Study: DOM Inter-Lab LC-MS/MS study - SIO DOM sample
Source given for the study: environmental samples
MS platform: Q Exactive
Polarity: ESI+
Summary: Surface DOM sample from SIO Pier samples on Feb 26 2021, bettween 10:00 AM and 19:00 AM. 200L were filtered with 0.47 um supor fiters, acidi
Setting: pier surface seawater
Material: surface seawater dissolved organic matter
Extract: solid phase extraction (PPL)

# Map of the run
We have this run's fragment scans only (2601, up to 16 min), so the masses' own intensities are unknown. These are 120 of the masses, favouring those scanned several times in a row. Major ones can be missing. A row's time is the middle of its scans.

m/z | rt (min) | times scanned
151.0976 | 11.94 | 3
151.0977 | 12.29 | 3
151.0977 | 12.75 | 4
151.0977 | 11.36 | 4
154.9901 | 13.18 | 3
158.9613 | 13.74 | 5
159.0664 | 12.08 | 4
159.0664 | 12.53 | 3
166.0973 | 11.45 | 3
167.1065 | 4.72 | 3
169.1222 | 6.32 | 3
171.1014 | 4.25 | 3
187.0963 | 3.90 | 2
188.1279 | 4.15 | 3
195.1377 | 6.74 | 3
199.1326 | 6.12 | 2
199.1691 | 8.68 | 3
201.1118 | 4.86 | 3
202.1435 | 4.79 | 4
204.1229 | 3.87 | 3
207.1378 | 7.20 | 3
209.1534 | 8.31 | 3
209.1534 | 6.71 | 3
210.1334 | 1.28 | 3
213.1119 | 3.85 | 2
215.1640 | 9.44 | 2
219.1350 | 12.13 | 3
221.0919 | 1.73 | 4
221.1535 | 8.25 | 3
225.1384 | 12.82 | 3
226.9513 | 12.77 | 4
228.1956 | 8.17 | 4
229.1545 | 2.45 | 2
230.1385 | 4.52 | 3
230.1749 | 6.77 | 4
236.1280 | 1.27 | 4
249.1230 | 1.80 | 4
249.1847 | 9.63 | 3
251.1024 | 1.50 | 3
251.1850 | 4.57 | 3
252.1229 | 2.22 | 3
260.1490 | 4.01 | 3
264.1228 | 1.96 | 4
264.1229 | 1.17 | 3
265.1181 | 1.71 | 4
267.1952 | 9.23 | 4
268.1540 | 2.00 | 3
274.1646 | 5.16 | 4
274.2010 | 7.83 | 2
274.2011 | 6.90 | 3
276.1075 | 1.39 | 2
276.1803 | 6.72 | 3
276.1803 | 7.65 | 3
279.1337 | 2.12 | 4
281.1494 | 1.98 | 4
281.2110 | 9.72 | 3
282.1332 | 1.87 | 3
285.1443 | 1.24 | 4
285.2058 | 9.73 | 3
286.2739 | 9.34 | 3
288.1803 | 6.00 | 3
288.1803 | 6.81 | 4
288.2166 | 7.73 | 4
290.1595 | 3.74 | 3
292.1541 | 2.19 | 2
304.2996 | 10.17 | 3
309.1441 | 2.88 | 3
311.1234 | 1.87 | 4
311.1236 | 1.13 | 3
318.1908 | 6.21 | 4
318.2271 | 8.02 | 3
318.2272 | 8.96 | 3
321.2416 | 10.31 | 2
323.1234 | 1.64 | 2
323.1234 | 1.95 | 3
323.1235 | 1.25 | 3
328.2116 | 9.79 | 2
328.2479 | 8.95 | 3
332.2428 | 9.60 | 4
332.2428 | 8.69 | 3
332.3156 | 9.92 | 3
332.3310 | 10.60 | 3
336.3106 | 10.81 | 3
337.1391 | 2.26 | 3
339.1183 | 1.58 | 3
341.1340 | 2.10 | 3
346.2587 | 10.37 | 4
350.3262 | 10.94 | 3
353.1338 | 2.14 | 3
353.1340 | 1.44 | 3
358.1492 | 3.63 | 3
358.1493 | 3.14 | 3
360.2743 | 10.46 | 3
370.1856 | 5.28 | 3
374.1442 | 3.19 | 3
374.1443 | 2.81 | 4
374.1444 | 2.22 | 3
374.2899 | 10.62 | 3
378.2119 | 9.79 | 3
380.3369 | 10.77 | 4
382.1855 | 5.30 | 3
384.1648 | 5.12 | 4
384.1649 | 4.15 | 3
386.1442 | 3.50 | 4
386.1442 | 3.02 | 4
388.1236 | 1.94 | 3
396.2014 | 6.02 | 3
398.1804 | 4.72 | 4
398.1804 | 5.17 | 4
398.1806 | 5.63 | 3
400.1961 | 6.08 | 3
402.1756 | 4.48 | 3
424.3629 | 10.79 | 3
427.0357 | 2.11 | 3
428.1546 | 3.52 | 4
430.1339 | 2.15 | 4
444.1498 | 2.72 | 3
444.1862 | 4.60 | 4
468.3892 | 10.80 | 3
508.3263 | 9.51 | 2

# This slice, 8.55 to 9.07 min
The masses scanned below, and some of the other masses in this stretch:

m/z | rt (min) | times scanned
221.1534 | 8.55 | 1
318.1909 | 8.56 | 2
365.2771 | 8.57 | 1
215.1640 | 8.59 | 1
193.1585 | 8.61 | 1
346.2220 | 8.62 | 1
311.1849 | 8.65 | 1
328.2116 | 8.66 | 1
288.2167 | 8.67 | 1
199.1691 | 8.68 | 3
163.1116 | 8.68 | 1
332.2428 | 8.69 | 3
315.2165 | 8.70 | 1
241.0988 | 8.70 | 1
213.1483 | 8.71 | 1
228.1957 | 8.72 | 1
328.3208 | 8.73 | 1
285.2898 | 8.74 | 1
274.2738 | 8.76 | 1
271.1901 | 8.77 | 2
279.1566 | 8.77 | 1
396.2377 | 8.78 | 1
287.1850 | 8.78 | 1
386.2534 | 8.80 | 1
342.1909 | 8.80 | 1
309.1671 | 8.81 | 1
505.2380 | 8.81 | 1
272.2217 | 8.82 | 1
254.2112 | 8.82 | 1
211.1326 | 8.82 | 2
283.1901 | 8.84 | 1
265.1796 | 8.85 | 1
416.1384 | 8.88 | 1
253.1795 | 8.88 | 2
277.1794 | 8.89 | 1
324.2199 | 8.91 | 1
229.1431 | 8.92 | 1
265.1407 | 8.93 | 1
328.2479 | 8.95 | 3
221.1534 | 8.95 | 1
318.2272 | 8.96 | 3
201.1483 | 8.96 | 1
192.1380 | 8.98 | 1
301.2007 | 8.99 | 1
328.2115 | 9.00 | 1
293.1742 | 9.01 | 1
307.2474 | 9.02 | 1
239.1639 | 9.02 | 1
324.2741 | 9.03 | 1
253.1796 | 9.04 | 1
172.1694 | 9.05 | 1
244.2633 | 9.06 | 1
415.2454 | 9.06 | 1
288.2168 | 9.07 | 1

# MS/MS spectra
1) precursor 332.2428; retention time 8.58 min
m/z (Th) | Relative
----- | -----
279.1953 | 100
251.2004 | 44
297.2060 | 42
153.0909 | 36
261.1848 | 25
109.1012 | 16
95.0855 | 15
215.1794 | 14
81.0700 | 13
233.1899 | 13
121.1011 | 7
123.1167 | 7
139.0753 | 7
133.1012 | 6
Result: [M+NH4]+ of C17H30O5; a weak lead is 5-oxoheptadecanedioic acid, O=C(O)CCCCCCCCCCCC(=O)CCCC(=O)O or something close to it. Estimated probability 0.51.
Fragment ions:
  297.2060 C17H29O4+ (loss of H2O + NH3)
  279.1953 C17H27O3+ (loss of 2 H2O + NH3)
  261.1848 C17H25O2+
  251.2004 C16H27O2+
  233.1899 C16H25O+
  215.1794 C16H23+
  153.0909 C9H13O2+
  139.0753 C8H11O2+
  133.1012 C10H13+
  123.1167 C9H15+
  109.1012 C8H13+
  95.0855 C7H11+
  81.0700 C6H9+

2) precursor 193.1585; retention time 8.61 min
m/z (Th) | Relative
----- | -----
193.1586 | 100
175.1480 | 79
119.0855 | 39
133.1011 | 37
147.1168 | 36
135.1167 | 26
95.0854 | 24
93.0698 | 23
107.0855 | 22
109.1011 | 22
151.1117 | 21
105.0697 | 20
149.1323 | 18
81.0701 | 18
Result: The ion is C13H21O+. Estimated probability 1.00.
Fragment ions:
  193.1586 C13H21O+ precursor
  175.1480 C13H19+ (loss of H2O)
  151.1117 C10H15O+ (loss of C3H6)
  149.1323 C11H17+ (loss of C2H4O)
  147.1168 C11H15+ (loss of C2H6O)
  135.1167 C10H15+ (loss of C3H6O)
  133.1011 C10H13+ (loss of C3H8O)
  119.0855 C9H11+ (loss of C4H10O)
  109.1011 C8H13+ (loss of C5H8O)
  107.0855 C8H11+ (loss of C5H10O)
  105.0697 C8H9+ (loss of C5H12O)
  95.0854 C7H11+ (loss of C6H10O)
  93.0698 C7H9+
  81.0701 C6H9+

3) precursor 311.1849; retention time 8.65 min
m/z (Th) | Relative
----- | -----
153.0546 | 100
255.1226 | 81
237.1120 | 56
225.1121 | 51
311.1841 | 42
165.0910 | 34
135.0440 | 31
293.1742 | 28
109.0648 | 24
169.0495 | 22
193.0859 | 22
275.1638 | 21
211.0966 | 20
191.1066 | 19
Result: The ion is C17H27O5+. Estimated probability 0.99.
Fragment ions:
  311.1841 C17H27O5+ precursor
  293.1742 C17H25O4+ (loss of H2O)
  275.1638 C17H23O3+ (loss of 2 H2O)
  255.1226 C13H19O5+ (loss of C4H8)
  237.1120 C13H17O4+ (loss of C4H10O)
  225.1121 C12H17O4+ (loss of C5H10O)
  211.0966 C11H15O4+
  193.0859 C11H13O3+
  191.1066 C12H15O2+
  169.0495 C8H9O4+
  165.0910 C10H13O2+
  153.0546 C8H9O3+
  135.0440 C8H7O2+
  109.0648 C7H9O+

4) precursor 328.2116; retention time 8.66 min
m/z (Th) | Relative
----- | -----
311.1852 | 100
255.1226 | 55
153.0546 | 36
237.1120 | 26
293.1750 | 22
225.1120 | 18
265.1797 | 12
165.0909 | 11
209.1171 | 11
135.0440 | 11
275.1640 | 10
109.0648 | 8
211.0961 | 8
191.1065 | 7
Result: Ion C17H30NO5+, likely [M+NH4]+ of C17H26O5; structure open. Estimated probability 0.97.
Fragment ions:
  311.1852 C17H27O5+ (loss of NH3)
  293.1750 C17H25O4+ (loss of H2O + NH3)
  275.1640 C17H23O3+ (loss of 2 H2O + NH3)
  265.1797 C16H25O3+ (loss of CH5NO2)
  255.1226 C13H19O5+ (loss of C4H11N)
  225.1120 C12H17O4+
  211.0961 C11H15O4+
  209.1171 C12H17O3+
  165.0909 C10H13O2+
  153.0546 C8H9O3+
  135.0440 C8H7O2+
  109.0648 C7H9O+

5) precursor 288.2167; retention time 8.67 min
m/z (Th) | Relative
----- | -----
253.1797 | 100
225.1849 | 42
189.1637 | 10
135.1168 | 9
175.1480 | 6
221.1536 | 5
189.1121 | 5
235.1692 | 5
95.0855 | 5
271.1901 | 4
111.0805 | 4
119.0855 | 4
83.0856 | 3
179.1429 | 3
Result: Tentative composition C15H30NO4+. A better scan would help confirm this. Estimated probability 0.86.
Fragment ions:
  271.1901 C15H27O4+ (loss of NH3)
  253.1797 C15H25O3+ (loss of H2O + NH3)
  235.1692 C15H23O2+ (loss of 2 H2O + NH3)
  225.1849 C14H25O2+ (loss of CH5NO2)
  221.1536 C14H21O2+
  189.1637 C14H21+
  189.1121 C9H17O4+ (loss of C6H13N)
  175.1480 C13H19+
  135.1168 C10H15+
  95.0855 C7H11+

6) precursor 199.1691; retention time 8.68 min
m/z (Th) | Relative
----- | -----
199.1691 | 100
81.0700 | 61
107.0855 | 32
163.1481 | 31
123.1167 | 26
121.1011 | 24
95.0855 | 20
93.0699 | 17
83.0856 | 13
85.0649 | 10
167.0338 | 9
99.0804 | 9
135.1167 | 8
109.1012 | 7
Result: The ion is C12H23O2+. Estimated probability 1.00.
Fragment ions:
  199.1691 C12H23O2+ precursor
  163.1481 C12H19+ (loss of 2 H2O)
  135.1167 C10H15+
  123.1167 C9H15+ (loss of C3H8O2)
  109.1012 C8H13+ (loss of C4H10O2)
  107.0855 C8H11+
  99.0804 C6H11O+
  95.0855 C7H11+
  93.0699 C7H9+
  85.0649 C5H9O+
  83.0856 C6H11+
  81.0700 C6H9+

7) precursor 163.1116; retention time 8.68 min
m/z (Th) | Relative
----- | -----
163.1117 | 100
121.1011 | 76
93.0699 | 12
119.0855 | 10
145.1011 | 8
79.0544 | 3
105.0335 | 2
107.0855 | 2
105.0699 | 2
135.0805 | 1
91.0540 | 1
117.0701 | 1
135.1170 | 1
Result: The ion is C11H15O+. Estimated probability 1.00.
Fragment ions:
  163.1117 C11H15O+ precursor
  145.1011 C11H13+ (loss of H2O)
  119.0855 C9H11+ (loss of C2H4O)
  93.0699 C7H9+ (loss of C4H6O)

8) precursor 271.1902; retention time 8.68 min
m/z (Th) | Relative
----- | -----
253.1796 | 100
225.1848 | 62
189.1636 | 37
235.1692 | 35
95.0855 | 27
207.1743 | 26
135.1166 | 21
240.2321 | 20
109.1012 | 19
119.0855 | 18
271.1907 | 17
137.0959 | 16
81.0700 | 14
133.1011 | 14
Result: Tentatively the lipid FA 15:2;O2 (C15H26O4, [M+H]+). Estimated probability 0.57.
Fragment ions:
  271.1907 C15H27O4+ precursor
  253.1796 C15H25O3+ (loss of H2O)
  235.1692 C15H23O2+ (loss of 2 H2O)
  225.1848 C14H25O2+ (loss of CH2O2)
  207.1743 C14H23O+ (loss of CH2O2 + H2O)
  189.1636 C14H21+
  137.0959 C9H13O+
  135.1166 C10H15+
  133.1011 C10H13+
  119.0855 C9H11+
  109.1012 C8H13+
  95.0855 C7H11+
  81.0700 C6H9+

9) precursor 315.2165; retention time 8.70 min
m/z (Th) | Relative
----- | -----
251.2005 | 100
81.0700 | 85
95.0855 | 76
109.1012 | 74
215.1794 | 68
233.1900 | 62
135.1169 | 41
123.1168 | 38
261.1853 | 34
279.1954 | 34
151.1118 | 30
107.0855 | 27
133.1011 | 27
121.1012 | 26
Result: Comes out with scan 1, and the two masses fit one molecule, C17H30O5, as [M+NH4]+ there and [M+H]+ here. That would make the ion C17H31O5+.
Fragment ions:
  279.1954 C17H27O3+ (loss of 2 H2O)
  261.1853 C17H25O2+ (loss of 3 H2O)
  251.2005 C16H27O2+ (loss of CH2O2 + H2O)
  233.1900 C16H25O+
  215.1794 C16H23+
  151.1118 C10H15O+
  135.1169 C10H15+
  133.1011 C10H13+
  123.1168 C9H15+
  109.1012 C8H13+
  107.0855 C8H11+
  95.0855 C7H11+
  81.0700 C6H9+

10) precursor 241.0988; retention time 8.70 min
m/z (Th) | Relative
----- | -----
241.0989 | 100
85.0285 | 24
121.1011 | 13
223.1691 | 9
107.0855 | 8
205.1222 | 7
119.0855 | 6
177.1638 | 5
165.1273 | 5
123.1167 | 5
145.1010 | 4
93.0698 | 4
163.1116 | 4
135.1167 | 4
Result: Precursor loses HCl to 205.1222. Fragments with one fitting formula: 165.1273 C11H17O+, 163.1116 C11H15O+, 145.1010 C11H13+, 135.1167 C10H15+, 123.1167 C9H15+, 119.0855 C9H11+, 107.0855 C8H11+, 93.0698 C7H9+, 85.0285 C4H5O2+. Formula: undetermined. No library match.

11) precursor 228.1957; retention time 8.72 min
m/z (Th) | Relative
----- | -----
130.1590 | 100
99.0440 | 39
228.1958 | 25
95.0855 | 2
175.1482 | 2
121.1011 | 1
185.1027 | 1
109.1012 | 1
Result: Ion C13H26NO2+, likely [M+H]+ of C13H25NO2; structure open. Estimated probability 0.90.
Fragment ions:
  228.1958 C13H26NO2+ precursor
  130.1590 C8H20N+ (loss of C5H6O2)
  99.0440 C5H7O2+
Possible structures for C13H25NO2 [M+H]+ (probability):
  N-octyl-4-oxopentanamide, CCCCCCCCNC(=O)CCC(C)=O: 0.35
  something else: 0.65

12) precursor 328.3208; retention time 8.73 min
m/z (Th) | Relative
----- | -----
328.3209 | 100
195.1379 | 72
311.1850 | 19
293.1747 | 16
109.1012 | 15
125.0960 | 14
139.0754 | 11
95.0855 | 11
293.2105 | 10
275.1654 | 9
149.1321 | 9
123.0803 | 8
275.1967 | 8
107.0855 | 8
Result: Tentative composition C20H42NO2+.

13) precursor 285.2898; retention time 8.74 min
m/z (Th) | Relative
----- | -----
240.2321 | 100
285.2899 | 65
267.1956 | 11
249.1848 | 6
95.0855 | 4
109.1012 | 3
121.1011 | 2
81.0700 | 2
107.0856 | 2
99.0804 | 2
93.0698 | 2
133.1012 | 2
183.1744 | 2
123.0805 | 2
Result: [M+H]+ of C17H36N2O; probably N-[3-(Dimethylamino)propyl]dodecanamide, CCCCCCCCCCCC(=O)NCCCN(C)C or a near isomer. Estimated probability 0.74.
Fragment ions:
  285.2899 C17H37N2O+ precursor
  240.2321 C15H30NO+ (loss of C2H7N)
  95.0855 C7H11+

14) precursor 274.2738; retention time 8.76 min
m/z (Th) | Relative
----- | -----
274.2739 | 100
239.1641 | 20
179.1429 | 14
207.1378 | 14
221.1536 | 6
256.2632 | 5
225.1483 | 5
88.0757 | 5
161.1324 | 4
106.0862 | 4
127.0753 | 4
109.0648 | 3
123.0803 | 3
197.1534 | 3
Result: The ion is C16H36NO2+.

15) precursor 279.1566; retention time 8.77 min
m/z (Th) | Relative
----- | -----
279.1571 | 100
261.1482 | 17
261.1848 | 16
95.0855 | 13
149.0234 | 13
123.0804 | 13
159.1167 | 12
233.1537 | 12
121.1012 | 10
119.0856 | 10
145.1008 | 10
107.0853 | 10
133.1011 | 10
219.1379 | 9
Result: Tentative composition C14H24NaO4+. This spectrum alone may not be enough to confirm it. Estimated probability 0.51.
Fragment ions:
  279.1571 C14H24NaO4+ precursor
  219.1379 C14H19O2+
  159.1167 C12H15+
  145.1008 C11H13+
  133.1011 C10H13+
  119.0856 C9H11+
  107.0853 C8H11+
  95.0855 C7H11+

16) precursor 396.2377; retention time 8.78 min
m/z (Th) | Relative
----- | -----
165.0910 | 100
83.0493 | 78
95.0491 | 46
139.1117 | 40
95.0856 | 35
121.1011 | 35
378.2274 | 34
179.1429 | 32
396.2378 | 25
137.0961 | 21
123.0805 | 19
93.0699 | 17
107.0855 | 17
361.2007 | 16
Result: The ion is C21H34NO6+. Estimated probability 1.00.
Fragment ions:
  396.2378 C21H34NO6+ precursor
  378.2274 C21H32NO5+ (loss of H2O)
  361.2007 C21H29O5+ (loss of H2O + NH3)
  179.1429 C12H19O+
  165.0910 C10H13O2+
  139.1117 C9H15O+
  137.0961 C9H13O+
  107.0855 C8H11+
  95.0856 C7H11+
  95.0491 C6H7O+
  93.0699 C7H9+
  83.0493 C5H7O+

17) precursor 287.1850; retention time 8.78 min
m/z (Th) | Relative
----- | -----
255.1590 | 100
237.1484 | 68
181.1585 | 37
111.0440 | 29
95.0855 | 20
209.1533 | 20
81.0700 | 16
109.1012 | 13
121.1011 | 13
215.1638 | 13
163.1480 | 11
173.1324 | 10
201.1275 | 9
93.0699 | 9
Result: Ion C15H27O5+, likely [M+H]+ of C15H26O5; structure open. Estimated probability 0.98.
Fragment ions:
  255.1590 C14H23O4+ (loss of CH4O)
  237.1484 C14H21O3+
  215.1638 C12H23O3+ (loss of C3H4O2)
  209.1533 C13H21O2+ (loss of C2H6O3)
  201.1275 C14H17O+
  181.1585 C12H21O+
  173.1324 C13H17+
  163.1480 C12H19+
  111.0440 C6H7O2+
  109.1012 C8H13+
  95.0855 C7H11+
  93.0699 C7H9+
  81.0700 C6H9+
Possible structures for C15H26O5 [M+H]+ (probability):
  COC(=O)CCC(=O)CCCCCCCCCC(=O)O (in silico): 0.06
  4-oxopentadecanedioic acid, O=C(O)CCCCCCCCCCC(=O)CCC(=O)O: 0.04
  something else: 0.90

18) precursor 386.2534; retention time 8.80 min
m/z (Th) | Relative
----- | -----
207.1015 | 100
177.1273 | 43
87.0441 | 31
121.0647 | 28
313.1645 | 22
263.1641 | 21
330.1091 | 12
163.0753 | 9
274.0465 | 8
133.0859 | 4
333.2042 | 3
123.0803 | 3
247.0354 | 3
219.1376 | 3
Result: Likely Cc1cc(CCC(=O)OCCOCCOCCO)cc(C(C)(C)C)c1O (C20H32O6, [M+NH4]+). Estimated probability 0.78. Likely class: Benzene and substituted derivatives.
Fragment ions:
  313.1645 C16H25O6+ (piece *c1cc(CCC(=O)OCCOCCOCCO)cc(C)c1O)
  207.1015 C12H15O3+
  177.1273 C12H17O+ (piece *Cc1cc(C)c(O)c(C(C)(C)C)c1)
  163.0753 C10H11O2+
  133.0859 C6H13O3+ (piece *CCOCCOCCO)
  121.0647 C8H9O+
  87.0441 C4H7O2+
Possible structures for C20H32O6 [M+NH4]+ (probability):
  Cc1cc(CCC(=O)OCCOCCOCCO)cc(C(C)(C)C)c1O: 0.78
  something else: 0.22

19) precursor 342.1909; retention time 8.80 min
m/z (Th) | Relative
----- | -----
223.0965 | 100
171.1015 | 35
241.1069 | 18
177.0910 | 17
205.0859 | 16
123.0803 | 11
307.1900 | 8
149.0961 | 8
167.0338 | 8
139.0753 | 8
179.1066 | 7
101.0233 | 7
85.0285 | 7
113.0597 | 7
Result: Ion C17H28NO6+, likely [M+NH4]+ of C17H24O6; structure open. Estimated probability 0.90.
Fragment ions:
  241.1069 C12H17O5+
  223.0965 C12H15O4+
  179.1066 C11H15O2+
  177.0910 C11H13O2+
  171.1015 C9H15O3+
  167.0338 C8H7O4+
  149.0961 C10H13O+
  139.0753 C8H11O2+
  113.0597 C6H9O2+
  101.0233 C4H5O3+
  85.0285 C4H5O2+

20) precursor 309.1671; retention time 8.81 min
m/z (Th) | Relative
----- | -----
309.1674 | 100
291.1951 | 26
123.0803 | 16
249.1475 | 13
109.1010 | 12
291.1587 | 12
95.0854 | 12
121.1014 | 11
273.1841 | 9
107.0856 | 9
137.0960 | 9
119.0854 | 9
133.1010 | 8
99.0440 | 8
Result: Comes out with scan 17, and the two masses fit one molecule, C15H26O5, as [M+H]+ there and [M+Na]+ here. So this ion is probably C15H26NaO5+.
Fragment ions:
  309.1674 C15H26NaO5+ precursor
  249.1475 C15H21O3+
  137.0960 C9H13O+
  133.1010 C10H13+
  119.0854 C9H11+
  109.1010 C8H13+
  107.0856 C8H11+
  99.0440 C5H7O2+
  95.0854 C7H11+

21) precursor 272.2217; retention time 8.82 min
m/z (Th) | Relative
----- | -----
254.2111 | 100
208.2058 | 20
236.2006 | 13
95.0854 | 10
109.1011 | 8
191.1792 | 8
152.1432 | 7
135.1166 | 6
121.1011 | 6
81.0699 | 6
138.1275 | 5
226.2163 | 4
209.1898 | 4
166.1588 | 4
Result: Ion C15H30NO3+, likely [M+H]+ of C15H29NO3; structure open. Estimated probability 0.98.
Fragment ions:
  254.2111 C15H28NO2+ (loss of H2O)
  236.2006 C15H26NO+ (loss of 2 H2O)
  226.2163 C14H28NO+ (loss of CH2O2)
  208.2058 C14H26N+ (loss of CH2O2 + H2O)
  191.1792 C14H23+
  152.1432 C10H18N+
  138.1275 C9H16N+
  135.1166 C10H15+
  109.1011 C8H13+
  95.0854 C7H11+
  81.0699 C6H9+
Possible structures for C15H29NO3 [M+H]+ (probability):
  15-amino-15-oxopentadecanoic acid, NC(=O)CCCCCCCCCCCCCC(=O)O (in silico): 0.16
  something else: 0.84

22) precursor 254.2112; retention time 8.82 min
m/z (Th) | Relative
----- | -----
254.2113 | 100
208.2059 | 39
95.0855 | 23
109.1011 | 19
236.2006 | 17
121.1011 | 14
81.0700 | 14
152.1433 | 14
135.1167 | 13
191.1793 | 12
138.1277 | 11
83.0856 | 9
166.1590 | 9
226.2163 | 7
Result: Comes out with scan 21, and the two masses fit one molecule, C15H29NO3, as [M+H]+ there and [M+H-H2O]+ here. That would make the ion C15H28NO2+.
Fragment ions:
  254.2113 C15H28NO2+ precursor
  236.2006 C15H26NO+ (loss of H2O)
  226.2163 C14H28NO+ (loss of CO)
  208.2059 C14H26N+ (loss of CH2O2)
  191.1793 C14H23+ (loss of CH5NO2)
  166.1590 C11H20N+ (loss of C4H8O2)
  152.1433 C10H18N+
  138.1277 C9H16N+
  135.1167 C10H15+
  109.1011 C8H13+
  95.0855 C7H11+
  83.0856 C6H11+
  81.0700 C6H9+

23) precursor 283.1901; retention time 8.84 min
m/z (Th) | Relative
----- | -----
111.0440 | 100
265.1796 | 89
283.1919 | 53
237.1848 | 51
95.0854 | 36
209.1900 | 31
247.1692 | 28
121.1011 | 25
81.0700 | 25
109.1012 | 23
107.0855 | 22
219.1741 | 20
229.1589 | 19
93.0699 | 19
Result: The ion is C16H27O4+. Estimated probability 1.00.
Fragment ions:
  283.1919 C16H27O4+ precursor
  265.1796 C16H25O3+ (loss of H2O)
  247.1692 C16H23O2+ (loss of 2 H2O)
  237.1848 C15H25O2+ (loss of CH2O2)
  229.1589 C16H21O+ (loss of 3 H2O)
  219.1741 C15H23O+ (loss of CH2O2 + H2O)
  209.1900 C14H25O+ (loss of C2H2O3)
  111.0440 C6H7O2+
  109.1012 C8H13+
  107.0855 C8H11+
  95.0854 C7H11+
  93.0699 C7H9+
  81.0700 C6H9+

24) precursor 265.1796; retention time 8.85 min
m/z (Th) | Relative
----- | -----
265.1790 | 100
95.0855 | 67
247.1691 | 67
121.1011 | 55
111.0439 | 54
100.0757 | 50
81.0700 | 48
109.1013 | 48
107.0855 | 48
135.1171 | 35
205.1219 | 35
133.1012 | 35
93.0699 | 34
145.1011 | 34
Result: The ion is C16H25O3+. Estimated probability 1.00.
Fragment ions:
  265.1790 C16H25O3+ precursor
  247.1691 C16H23O2+ (loss of H2O)
  205.1219 C13H17O2+ (loss of C3H8O)
  145.1011 C11H13+
  135.1171 C10H15+
  133.1012 C10H13+
  111.0439 C6H7O2+
  109.1013 C8H13+
  107.0855 C8H11+
  95.0855 C7H11+
  93.0699 C7H9+
  81.0700 C6H9+

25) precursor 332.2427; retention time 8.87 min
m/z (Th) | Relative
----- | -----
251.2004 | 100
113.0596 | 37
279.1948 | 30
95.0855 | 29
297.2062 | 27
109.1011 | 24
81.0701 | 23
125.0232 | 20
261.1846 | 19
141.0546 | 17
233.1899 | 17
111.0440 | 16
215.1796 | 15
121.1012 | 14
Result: Ion C17H34NO5+, likely [M+NH4]+ of C17H30O5; structure open. Estimated probability 0.93. Likely class: Fatty Acyls.
Fragment ions:
  297.2062 C17H29O4+ (loss of H2O + NH3)
  279.1948 C17H27O3+ (loss of 2 H2O + NH3)
  261.1846 C17H25O2+
  251.2004 C16H27O2+
  233.1899 C16H25O+
  215.1796 C16H23+
  141.0546 C7H9O3+
  125.0232 C6H5O3+
  113.0596 C6H9O2+
  111.0440 C6H7O2+
  109.1011 C8H13+
  95.0855 C7H11+
  81.0701 C6H9+

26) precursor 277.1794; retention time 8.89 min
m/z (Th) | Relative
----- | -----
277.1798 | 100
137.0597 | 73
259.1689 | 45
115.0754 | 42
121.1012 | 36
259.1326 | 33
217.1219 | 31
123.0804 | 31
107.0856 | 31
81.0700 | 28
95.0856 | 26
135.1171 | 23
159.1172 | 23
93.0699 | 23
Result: The ion is C17H25O3+. Estimated probability 0.99.
Fragment ions:
  277.1798 C17H25O3+ precursor
  259.1689 C17H23O2+ (loss of H2O)
  217.1219 C14H17O2+ (loss of C3H8O)
  159.1172 C12H15+
  137.0597 C8H9O2+
  135.1171 C10H15+
  115.0754 C6H11O2+
  107.0856 C8H11+
  95.0856 C7H11+
  93.0699 C7H9+
  81.0700 C6H9+

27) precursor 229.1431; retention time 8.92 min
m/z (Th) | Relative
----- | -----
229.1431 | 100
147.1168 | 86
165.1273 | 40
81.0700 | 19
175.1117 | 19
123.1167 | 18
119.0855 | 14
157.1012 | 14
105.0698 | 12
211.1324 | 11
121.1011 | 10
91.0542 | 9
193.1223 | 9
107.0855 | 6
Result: Tentative: FA 12:2;O2 (C12H20O4, [M+H]+). Only the carbons, unsaturation and extra oxygens of the chain are known. Belongs to fatty acid.
Fragment ions:
  229.1431 C12H21O4+ precursor
  193.1223 C12H17O2+ (loss of 2 H2O)
  175.1117 C12H15O+ (loss of 3 H2O)
  165.1273 C11H17O+ (loss of CH2O2 + H2O)
  157.1012 C12H13+
  147.1168 C11H15+
  123.1167 C9H15+
  119.0855 C9H11+
  107.0855 C8H11+
  105.0698 C8H9+
  91.0542 C7H7+
  81.0700 C6H9+

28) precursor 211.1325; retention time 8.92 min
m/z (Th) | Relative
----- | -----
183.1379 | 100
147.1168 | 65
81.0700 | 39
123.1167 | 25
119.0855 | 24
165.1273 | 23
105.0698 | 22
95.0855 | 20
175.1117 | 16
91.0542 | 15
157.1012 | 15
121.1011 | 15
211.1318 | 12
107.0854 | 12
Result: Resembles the [M+H]+ spectrum of FA 12:2;O2 (m/z 229.1434); the precursor differs by -H2O. 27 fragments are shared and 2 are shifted. Ion formula C12H19O3+. The scaffold is a hypothesis.
Fragment ions:
  211.1318 C12H19O3+ precursor
  183.1379 C11H19O2+ (loss of CO)
  175.1117 C12H15O+ (loss of 2 H2O)
  165.1273 C11H17O+ (loss of CH2O2)
  157.1012 C12H13+ (loss of 3 H2O)
  147.1168 C11H15+ (loss of CH2O2 + H2O)
  123.1167 C9H15+ (loss of C3H4O3)
  119.0855 C9H11+ (loss of C3H8O3)
  107.0854 C8H11+
  105.0698 C8H9+
  95.0855 C7H11+
  91.0542 C7H7+
  81.0700 C6H9+

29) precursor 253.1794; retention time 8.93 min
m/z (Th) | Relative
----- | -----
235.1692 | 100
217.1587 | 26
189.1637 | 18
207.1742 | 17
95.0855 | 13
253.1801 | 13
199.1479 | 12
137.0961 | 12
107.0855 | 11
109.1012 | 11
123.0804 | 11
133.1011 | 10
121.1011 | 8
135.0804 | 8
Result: Ion C15H25O3+, likely [M+H]+ of C15H24O3; structure open. Estimated probability 0.88.
Fragment ions:
  253.1801 C15H25O3+ precursor
  235.1692 C15H23O2+ (loss of H2O)
  217.1587 C15H21O+ (loss of 2 H2O)
  207.1742 C14H23O+ (loss of CH2O2)
  199.1479 C15H19+ (loss of 3 H2O)
  189.1637 C14H21+ (loss of CH2O2 + H2O)
  137.0961 C9H13O+
  135.0804 C9H11O+
  133.1011 C10H13+
  109.1012 C8H13+
  107.0855 C8H11+
  95.0855 C7H11+

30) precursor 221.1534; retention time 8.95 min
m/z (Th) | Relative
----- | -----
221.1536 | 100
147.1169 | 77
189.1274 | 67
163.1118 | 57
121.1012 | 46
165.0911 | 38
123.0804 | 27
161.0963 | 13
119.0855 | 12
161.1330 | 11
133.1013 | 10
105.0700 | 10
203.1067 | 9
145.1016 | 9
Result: The ion is C14H21O2+. Estimated probability 1.00.
Fragment ions:
  221.1536 C14H21O2+ precursor
  189.1274 C13H17O+ (loss of CH4O)
  165.0911 C10H13O2+ (loss of C4H8)
  163.1118 C11H15O+ (loss of C3H6O)
  161.1330 C12H17+ (loss of C2H4O2)
  161.0963 C11H13O+ (loss of C3H8O)
  147.1169 C11H15+ (loss of C3H6O2)
  145.1016 C11H13+ (loss of C3H8O2)
  133.1013 C10H13+ (loss of C4H8O2)
  119.0855 C9H11+
  105.0700 C8H9+

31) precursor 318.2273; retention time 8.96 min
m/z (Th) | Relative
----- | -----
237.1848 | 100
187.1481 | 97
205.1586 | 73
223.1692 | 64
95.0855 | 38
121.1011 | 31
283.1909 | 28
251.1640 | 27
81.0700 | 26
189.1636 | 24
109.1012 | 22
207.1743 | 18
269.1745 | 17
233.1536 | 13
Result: The ion is C16H32NO5+. Estimated probability 1.00.
Fragment ions:
  283.1909 C16H27O4+ (loss of H2O + NH3)
  269.1745 C15H25O4+
  251.1640 C15H23O3+
  237.1848 C15H25O2+
  233.1536 C15H21O2+
  223.1692 C14H23O2+
  207.1743 C14H23O+
  205.1586 C14H21O+
  189.1636 C14H21+
  187.1481 C14H19+
  109.1012 C8H13+
  95.0855 C7H11+
  81.0700 C6H9+

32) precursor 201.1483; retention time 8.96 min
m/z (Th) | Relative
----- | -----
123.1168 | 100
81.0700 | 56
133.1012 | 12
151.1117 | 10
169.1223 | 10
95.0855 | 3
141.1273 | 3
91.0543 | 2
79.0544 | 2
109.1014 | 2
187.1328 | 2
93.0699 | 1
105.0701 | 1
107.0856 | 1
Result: Ion C11H21O3+, likely [M+H]+ of C11H20O3; structure open. Estimated probability 0.96.
Fragment ions:
  169.1223 C10H17O2+ (loss of CH4O)
  151.1117 C10H15O+
  133.1012 C10H13+
  123.1168 C9H15+ (loss of C2H6O3)
  81.0700 C6H9+

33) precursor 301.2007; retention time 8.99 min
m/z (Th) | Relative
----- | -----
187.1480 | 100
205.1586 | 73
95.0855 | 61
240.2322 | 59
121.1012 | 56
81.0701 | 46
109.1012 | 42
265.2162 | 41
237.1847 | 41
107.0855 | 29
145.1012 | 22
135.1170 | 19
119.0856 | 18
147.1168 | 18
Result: Ion C16H29O5+, likely [M+H]+ of C16H28O5; structure open. Estimated probability 0.95.
Fragment ions:
  237.1847 C15H25O2+ (loss of CH2O2 + H2O)
  205.1586 C14H21O+
  187.1480 C14H19+
  147.1168 C11H15+
  145.1012 C11H13+
  135.1170 C10H15+
  119.0856 C9H11+
  109.1012 C8H13+
  107.0855 C8H11+
  95.0855 C7H11+
  81.0701 C6H9+

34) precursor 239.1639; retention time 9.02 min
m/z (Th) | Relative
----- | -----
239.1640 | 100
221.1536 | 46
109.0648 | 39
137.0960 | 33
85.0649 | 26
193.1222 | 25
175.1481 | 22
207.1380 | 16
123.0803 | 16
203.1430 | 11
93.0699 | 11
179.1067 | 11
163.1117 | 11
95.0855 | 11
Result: The ion is C14H23O3+. Estimated probability 1.00.
Fragment ions:
  239.1640 C14H23O3+ precursor
  221.1536 C14H21O2+ (loss of H2O)
  207.1380 C13H19O2+ (loss of CH4O)
  203.1430 C14H19O+ (loss of 2 H2O)
  193.1222 C12H17O2+ (loss of C2H6O)
  179.1067 C11H15O2+ (loss of C3H8O)
  175.1481 C13H19+ (loss of CH2O2 + H2O)
  163.1117 C11H15O+ (loss of C3H8O2)
  137.0960 C9H13O+
  109.0648 C7H9O+
  95.0855 C7H11+
  93.0699 C7H9+
  85.0649 C5H9O+

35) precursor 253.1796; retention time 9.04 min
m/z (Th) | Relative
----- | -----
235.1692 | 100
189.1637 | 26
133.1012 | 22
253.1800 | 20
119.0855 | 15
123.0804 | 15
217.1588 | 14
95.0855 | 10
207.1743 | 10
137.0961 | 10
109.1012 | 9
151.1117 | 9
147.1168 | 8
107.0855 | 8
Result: The ion is C15H25O3+. Estimated probability 1.00.
Fragment ions:
  253.1800 C15H25O3+ precursor
  235.1692 C15H23O2+ (loss of H2O)
  217.1588 C15H21O+ (loss of 2 H2O)
  207.1743 C14H23O+ (loss of CH2O2)
  189.1637 C14H21+ (loss of CH2O2 + H2O)
  151.1117 C10H15O+
  147.1168 C11H15+
  137.0961 C9H13O+
  133.1012 C10H13+
  119.0855 C9H11+
  109.1012 C8H13+
  107.0855 C8H11+
  95.0855 C7H11+

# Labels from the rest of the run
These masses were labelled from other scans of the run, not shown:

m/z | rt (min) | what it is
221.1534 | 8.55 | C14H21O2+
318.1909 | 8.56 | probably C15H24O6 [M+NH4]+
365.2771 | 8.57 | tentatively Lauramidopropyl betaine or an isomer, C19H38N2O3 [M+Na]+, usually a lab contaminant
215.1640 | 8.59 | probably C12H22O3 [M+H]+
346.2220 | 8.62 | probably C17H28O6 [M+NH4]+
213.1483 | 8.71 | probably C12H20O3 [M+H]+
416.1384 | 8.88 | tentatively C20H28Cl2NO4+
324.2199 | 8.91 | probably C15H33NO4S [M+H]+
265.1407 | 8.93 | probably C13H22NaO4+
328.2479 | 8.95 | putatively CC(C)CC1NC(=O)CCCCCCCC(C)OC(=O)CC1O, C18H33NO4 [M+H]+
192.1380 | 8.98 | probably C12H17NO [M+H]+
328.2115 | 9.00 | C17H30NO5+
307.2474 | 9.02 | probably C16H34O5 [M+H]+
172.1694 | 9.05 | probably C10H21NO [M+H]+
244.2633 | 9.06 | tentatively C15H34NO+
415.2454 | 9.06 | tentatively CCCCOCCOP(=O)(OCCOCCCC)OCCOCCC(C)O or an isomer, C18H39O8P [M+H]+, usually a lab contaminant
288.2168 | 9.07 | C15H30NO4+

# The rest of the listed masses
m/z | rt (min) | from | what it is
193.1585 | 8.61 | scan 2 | C13H21O+
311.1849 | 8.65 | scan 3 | C17H27O5+
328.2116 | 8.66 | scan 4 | probably C17H26O5 [M+NH4]+
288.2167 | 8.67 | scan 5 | tentatively C15H30NO4+
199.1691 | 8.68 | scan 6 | C12H23O2+
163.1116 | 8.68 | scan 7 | C11H15O+
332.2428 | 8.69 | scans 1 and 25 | tentatively 5-oxoheptadecanedioic acid or an isomer, C17H30O5 [M+NH4]+
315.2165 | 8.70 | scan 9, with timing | probably [M+H]+ of the molecule that gives 332.2428 (tentatively 5-oxoheptadecanedioic acid or an isomer)
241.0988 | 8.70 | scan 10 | not assigned
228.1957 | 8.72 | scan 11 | probably C13H25NO2 [M+H]+
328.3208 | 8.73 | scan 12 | tentatively C20H42NO2+
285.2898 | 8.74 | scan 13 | likely N-[3-(Dimethylamino)propyl]dodecanamide or an isomer, C17H36N2O [M+H]+, usually a lab contaminant
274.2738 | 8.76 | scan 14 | probably C16H36NO2+
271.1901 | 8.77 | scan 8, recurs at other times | tentatively FA 15:2;O2, C15H26O4 [M+H]+ (perhaps background, or a peak's tail)
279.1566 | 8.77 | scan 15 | tentatively C14H24NaO4+
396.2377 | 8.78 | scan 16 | C21H34NO6+
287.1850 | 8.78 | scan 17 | probably C15H26O5 [M+H]+
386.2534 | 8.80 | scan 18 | likely Cc1cc(CCC(=O)OCCOCCOCCO)cc(C(C)(C)C)c1O, C20H32O6 [M+NH4]+, usually a lab contaminant
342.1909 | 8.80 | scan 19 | probably C17H24O6 [M+NH4]+
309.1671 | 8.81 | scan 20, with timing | probably [M+Na]+ of the molecule that gives 287.1850 (C15H26O5)
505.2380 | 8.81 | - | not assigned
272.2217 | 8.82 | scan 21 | probably C15H29NO3 [M+H]+
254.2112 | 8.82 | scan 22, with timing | probably [M+H-H2O]+ of the molecule that gives 272.2217 (C15H29NO3)
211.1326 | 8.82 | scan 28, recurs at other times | C12H19O3+ (perhaps background, or a peak's tail)
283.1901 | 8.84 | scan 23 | C16H27O4+
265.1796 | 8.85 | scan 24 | C16H25O3+
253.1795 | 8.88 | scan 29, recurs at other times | probably C15H24O3 [M+H]+ (perhaps background, or a peak's tail)
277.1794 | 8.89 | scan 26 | C17H25O3+
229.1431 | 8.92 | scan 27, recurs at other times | tentatively FA 12:2;O2 or an isomer, C12H20O4 [M+H]+ (perhaps background, or a peak's tail)
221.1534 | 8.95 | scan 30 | C14H21O2+
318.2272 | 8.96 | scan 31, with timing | probably [M+NH4]+ of the molecule that gives 301.2007 (C16H28O5)
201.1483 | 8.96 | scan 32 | probably C11H20O3 [M+H]+
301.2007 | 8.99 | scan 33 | probably C16H28O5 [M+H]+
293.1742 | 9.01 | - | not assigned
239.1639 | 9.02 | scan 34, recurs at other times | C14H23O3+ (perhaps background, or a peak's tail)
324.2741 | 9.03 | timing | probably [M+NH4]+ of the molecule that gives 307.2474 (C16H34O5)
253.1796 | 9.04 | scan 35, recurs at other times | C15H25O3+ (perhaps background, or a peak's tail)

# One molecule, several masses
- At 8.69 min, 2 masses probably come from one molecule, tentatively 5-oxoheptadecanedioic acid or an isomer (C17H30O5): 332.2428 [M+NH4]+ and 315.2165 [M+H]+.
- At 8.78 min, 2 masses probably come from one molecule, C15H26O5: 287.1850 [M+H]+ and 309.1671 [M+Na]+.
- At 8.82 min, 2 masses probably come from one molecule, C15H29NO3: 272.2217 [M+H]+ and 254.2112 [M+H-H2O]+.
- At 8.99 min, 2 masses probably come from one molecule, C16H28O5: 301.2007 [M+H]+ and 318.2272 [M+NH4]+.
- At 9.02 min, 2 masses probably come from one molecule, C16H34O5: 307.2474 [M+H]+ and 324.2741 [M+NH4]+.